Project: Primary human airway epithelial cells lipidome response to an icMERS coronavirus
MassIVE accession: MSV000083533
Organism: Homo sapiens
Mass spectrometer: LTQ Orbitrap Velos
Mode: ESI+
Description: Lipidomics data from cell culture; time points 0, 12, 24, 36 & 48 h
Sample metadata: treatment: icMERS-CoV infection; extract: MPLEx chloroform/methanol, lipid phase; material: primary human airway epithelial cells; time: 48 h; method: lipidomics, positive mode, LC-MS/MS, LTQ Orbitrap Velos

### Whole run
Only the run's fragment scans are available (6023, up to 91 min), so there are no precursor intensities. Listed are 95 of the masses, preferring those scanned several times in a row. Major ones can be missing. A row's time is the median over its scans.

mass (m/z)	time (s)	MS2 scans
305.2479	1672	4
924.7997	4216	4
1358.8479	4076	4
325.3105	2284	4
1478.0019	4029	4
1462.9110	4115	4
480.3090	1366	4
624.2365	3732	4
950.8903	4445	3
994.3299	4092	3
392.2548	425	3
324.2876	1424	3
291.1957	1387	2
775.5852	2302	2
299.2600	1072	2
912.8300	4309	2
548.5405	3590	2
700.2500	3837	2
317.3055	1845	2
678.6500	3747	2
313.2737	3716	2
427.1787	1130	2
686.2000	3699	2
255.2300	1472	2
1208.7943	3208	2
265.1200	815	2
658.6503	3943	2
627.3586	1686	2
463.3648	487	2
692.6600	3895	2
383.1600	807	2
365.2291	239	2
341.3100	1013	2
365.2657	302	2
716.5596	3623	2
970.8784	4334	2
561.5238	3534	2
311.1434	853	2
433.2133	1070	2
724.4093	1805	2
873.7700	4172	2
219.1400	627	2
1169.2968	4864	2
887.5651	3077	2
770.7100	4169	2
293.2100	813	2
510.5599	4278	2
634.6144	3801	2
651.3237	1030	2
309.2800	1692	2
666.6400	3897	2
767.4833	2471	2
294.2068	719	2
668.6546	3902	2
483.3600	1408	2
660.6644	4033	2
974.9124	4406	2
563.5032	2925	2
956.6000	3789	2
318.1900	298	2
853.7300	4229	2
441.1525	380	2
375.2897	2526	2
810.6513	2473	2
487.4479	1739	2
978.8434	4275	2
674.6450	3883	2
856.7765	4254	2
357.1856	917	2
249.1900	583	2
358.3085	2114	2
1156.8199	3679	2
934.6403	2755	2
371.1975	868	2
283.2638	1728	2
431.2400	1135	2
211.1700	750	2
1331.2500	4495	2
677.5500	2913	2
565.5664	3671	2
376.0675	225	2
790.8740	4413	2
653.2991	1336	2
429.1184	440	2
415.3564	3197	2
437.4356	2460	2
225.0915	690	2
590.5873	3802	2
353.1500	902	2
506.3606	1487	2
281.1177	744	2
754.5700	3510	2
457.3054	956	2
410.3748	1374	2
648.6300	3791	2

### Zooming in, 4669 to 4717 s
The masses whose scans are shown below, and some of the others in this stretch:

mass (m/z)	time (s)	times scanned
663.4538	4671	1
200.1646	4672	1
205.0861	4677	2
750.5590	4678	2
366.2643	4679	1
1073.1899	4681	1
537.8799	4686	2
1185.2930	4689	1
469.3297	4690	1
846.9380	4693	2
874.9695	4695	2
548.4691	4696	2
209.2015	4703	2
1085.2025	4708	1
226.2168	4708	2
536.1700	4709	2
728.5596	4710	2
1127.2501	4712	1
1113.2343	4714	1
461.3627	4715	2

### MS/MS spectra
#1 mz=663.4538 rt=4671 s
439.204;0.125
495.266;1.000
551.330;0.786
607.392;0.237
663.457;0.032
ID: [M+H]+ of C42H63O4P, probably Tris(2,4-di-tert-butylphenyl)phosphate, CC(C)(C)c1ccc(OP(=O)(Oc2ccc(C(C)(C)C)cc2C(C)(C)C)Oc2ccc(C(C)(C)C)cc2C(C)(C)C)c(C(C)(C)C)c1.
Candidates for C42H63O4P [M+H]+, with the chance of each: Tris(2,4-di-tert-butylphenyl)phosphate, CC(C)(C)c1ccc(OP(=O)(Oc2ccc(C(C)(C)C)cc2C(C)(C)C)Oc2ccc(C(C)(C)C)cc2C(C)(C)C)c(C(C)(C)C)c1: 80% | tris(3,5-ditert-butylphenyl) phosphate, CC(C)(C)c1cc(OP(=O)(Oc2cc(C(C)(C)C)cc(C(C)(C)C)c2)Oc2cc(C(C)(C)C)cc(C(C)(C)C)c2)cc(C(C)(C)C)c1: 4% | none of these: 16%
Assigned peaks: 439.204 C26H32O4P+ | 495.266 C30H40O4P+ | 551.330 C34H48O4P+ | 607.392 C38H56O4P+ | 663.457 C42H64O4P+ precursor

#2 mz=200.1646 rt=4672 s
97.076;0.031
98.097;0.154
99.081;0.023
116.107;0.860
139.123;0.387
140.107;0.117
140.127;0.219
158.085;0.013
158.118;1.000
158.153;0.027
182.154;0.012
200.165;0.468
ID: C11H22NO2+; most likely C11H21NO2 as [M+H]+. No structure assigned.
Assigned peaks: 98.097 C6H12N+ | 116.107 C6H14NO+ | 140.107 C8H14NO+ | 158.118 C8H16NO2+ | 200.165 C11H22NO2+ precursor

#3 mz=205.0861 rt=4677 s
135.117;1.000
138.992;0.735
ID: Best ion formula, uncertain: C12H13O3+. A better scan would help confirm this.

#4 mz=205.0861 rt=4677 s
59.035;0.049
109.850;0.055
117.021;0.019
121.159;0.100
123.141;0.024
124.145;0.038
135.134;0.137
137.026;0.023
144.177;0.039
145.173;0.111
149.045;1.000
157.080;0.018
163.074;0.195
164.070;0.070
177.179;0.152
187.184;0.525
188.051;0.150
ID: Best ion formula, uncertain: C12H13O3+. A better scan would help confirm this. Some main peaks are unassigned, so the spectrum may be mixed.

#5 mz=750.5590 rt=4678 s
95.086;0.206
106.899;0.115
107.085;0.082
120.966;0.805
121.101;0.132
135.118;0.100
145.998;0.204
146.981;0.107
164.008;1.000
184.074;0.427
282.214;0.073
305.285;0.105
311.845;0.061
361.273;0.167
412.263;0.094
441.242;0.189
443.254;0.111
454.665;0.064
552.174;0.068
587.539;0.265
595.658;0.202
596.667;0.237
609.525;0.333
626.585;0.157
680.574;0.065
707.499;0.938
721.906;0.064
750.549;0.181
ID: Low-mass fragments fit 135.118 C10H15+, 121.101 C9H13+, 107.085 C8H11+, 95.086 C7H11+.

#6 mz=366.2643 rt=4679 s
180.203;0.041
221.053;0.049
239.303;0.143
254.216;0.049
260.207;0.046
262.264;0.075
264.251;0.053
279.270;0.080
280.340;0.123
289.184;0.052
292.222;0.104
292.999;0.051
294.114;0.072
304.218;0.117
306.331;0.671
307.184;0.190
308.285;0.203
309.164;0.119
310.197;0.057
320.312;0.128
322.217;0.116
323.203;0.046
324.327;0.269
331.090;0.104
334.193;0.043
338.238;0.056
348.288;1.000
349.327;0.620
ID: Best ion formula, uncertain: C21H36NO4+. A better scan would help confirm this. Some main peaks are unassigned, so the spectrum may be mixed.

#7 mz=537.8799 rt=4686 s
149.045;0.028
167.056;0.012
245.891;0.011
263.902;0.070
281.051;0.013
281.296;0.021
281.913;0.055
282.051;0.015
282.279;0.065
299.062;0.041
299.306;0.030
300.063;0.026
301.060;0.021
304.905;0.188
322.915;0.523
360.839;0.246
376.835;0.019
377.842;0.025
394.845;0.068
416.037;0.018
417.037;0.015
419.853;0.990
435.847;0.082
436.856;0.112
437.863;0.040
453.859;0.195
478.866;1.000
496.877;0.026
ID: Reads as inorganic or metal-containing ion.

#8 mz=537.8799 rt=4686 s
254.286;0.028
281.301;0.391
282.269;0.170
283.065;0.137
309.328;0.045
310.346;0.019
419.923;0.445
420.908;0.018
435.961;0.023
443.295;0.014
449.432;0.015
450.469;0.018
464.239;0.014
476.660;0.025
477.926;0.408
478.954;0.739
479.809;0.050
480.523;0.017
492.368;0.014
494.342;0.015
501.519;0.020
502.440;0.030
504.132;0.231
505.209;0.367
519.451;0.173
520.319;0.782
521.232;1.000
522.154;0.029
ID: Reads as inorganic or metal-containing ion. A better scan would help confirm this.

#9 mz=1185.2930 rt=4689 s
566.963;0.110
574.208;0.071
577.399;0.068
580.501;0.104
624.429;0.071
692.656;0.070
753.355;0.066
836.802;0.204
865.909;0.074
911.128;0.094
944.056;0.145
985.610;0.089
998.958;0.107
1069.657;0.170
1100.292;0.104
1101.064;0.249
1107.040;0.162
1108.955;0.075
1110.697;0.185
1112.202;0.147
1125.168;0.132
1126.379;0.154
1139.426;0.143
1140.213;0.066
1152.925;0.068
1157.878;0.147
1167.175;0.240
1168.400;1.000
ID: Best ion formula, uncertain: C54H57O30+.

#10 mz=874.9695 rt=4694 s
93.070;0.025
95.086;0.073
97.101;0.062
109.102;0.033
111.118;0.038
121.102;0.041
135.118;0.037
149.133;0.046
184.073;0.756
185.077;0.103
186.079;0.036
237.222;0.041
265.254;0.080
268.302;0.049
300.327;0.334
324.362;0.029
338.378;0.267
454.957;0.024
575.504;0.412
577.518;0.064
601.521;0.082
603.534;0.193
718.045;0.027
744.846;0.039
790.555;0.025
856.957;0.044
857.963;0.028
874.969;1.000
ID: Low-mass fragments fit 149.133 C11H17+, 121.102 C9H13+, 97.101 C7H13+, 95.086 C7H11+.

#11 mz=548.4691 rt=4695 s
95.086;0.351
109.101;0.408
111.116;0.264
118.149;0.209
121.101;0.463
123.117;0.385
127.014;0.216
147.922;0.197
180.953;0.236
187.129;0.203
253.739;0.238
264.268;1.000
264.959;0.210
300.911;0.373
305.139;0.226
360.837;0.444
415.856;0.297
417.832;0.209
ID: Best ion formula, uncertain: C34H62NO4+.

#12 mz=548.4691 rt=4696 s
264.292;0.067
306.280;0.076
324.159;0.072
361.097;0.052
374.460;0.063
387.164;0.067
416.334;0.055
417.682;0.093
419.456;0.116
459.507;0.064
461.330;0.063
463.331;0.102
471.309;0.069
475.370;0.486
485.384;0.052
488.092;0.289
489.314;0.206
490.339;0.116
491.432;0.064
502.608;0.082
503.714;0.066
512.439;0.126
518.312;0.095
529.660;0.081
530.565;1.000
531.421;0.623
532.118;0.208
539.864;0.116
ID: Best ion formula, uncertain: C34H62NO4+. A better scan would help confirm this. Some main peaks are unassigned, so the spectrum may be mixed.

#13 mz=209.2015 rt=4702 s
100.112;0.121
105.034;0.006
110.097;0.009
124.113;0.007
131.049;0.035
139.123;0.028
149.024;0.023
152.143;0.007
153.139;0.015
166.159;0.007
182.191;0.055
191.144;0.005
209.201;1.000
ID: C13H25N2+; most likely C13H24N2 as [M+H]+. No structure assigned.
Assigned peaks: 100.112 C6H14N+ | 110.097 C7H12N+ | 124.113 C8H14N+ | 139.123 C8H15N2+ | 152.143 C10H18N+ | 153.139 C9H17N2+ | 166.159 C11H20N+ | 182.191 C12H24N+ | 209.201 C13H25N2+ precursor

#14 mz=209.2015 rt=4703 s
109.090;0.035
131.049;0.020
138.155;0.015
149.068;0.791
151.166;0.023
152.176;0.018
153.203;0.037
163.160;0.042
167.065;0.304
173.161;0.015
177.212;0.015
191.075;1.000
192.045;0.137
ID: Composition C13H25N2+; not identified further. A better scan would help confirm this. Some main peaks are unassigned, so the spectrum may be mixed.

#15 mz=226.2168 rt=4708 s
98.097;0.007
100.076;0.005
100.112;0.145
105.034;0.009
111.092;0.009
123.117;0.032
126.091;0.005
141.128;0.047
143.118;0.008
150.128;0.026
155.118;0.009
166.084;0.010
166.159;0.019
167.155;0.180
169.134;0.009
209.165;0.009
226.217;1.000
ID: Best ion formula, uncertain: C14H28NO+. This spectrum alone may not be enough to confirm it.
Assigned peaks: 100.112 C6H14N+ | 123.117 C9H15+ | 141.128 C9H17O+ | 166.159 C11H20N+ | 226.217 C14H28NO+ precursor

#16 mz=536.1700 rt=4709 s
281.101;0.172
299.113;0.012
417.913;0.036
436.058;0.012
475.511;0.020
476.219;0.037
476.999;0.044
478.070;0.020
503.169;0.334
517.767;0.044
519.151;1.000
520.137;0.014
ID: Reads as siloxane background ion. A better scan would help confirm this.

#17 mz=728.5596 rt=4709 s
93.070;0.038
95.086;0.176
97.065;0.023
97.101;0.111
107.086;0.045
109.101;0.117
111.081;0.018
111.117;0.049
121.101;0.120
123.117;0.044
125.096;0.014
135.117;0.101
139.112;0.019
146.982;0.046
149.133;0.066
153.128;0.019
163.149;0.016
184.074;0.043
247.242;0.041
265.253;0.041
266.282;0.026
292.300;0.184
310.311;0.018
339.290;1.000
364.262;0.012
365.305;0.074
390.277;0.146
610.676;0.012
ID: C41H79NO7P+; most likely C41H78NO7P as [M+H]+. No structure assigned.
Assigned peaks: 95.086 C7H11+ | 97.101 C7H13+ | 107.086 C8H11+ | 109.101 C8H13+ | 111.117 C8H15+ | 121.101 C9H13+ | 123.117 C9H15+ | 135.117 C10H15+ | 149.133 C11H17+ | 184.074 C5H15NO4P+ | 247.242 C18H31+ | 265.253 C18H33O+ | 292.300 C20H38N+ | 339.290 C21H39O3+ | 365.305 C23H41O3+ | 390.277 C20H41NO4P+

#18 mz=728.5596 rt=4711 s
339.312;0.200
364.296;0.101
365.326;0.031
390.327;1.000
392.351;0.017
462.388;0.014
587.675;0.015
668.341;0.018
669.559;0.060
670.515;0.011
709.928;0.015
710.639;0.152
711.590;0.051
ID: C41H79NO7P+; most likely C41H78NO7P as [M+H]+. No structure assigned. Class: Glycerophospholipids. A better scan would help confirm this.
Assigned peaks: 364.296 C19H43NO3P+ | 669.559 C40H78O5P+

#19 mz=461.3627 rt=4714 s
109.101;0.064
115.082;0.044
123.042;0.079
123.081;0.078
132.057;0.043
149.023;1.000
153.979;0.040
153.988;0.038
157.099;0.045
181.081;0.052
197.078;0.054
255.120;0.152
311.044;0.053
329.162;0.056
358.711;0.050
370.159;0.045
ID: C29H49O4+; most likely C29H48O4 as [M+H]+. No structure assigned. A better scan would help confirm this.
Assigned peaks: 109.101 C8H13+ | 123.081 C8H11O+ | 149.023 C8H5O3+

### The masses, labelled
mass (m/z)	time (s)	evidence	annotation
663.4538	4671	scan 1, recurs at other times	likely Tris(2,4-di-tert-butylphenyl)phosphate, C42H63O4P [M+H]+, usually a lab contaminant (perhaps background, or a peak's tail)
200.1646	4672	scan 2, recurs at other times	probably C11H21NO2 [M+H]+ (perhaps background, or a peak's tail)
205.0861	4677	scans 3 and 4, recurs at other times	tentatively C12H13O3+ (perhaps background, or a peak's tail)
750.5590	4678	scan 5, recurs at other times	not assigned (perhaps background, or a peak's tail)
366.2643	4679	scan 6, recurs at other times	tentatively C21H36NO4+ (the spectrum may be mixed) (perhaps background, or a peak's tail)
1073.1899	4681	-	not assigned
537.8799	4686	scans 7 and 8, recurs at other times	probably an inorganic or metal-containing ion (perhaps background, or a peak's tail)
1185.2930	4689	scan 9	tentatively C54H57O30+
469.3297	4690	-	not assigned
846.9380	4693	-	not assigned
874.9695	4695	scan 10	not assigned
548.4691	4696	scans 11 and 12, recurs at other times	tentatively C34H62NO4+ (perhaps background, or a peak's tail)
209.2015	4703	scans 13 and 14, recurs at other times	probably C13H24N2 [M+H]+ (perhaps background, or a peak's tail)
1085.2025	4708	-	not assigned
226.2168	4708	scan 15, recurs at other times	tentatively C14H28NO+ (perhaps background, or a peak's tail)
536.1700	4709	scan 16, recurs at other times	probably a siloxane background ion (perhaps background, or a peak's tail)
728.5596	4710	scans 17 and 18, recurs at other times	probably C41H78NO7P [M+H]+ (perhaps background, or a peak's tail)
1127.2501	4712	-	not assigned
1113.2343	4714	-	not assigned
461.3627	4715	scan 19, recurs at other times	probably C29H48O4 [M+H]+ (perhaps background, or a peak's tail)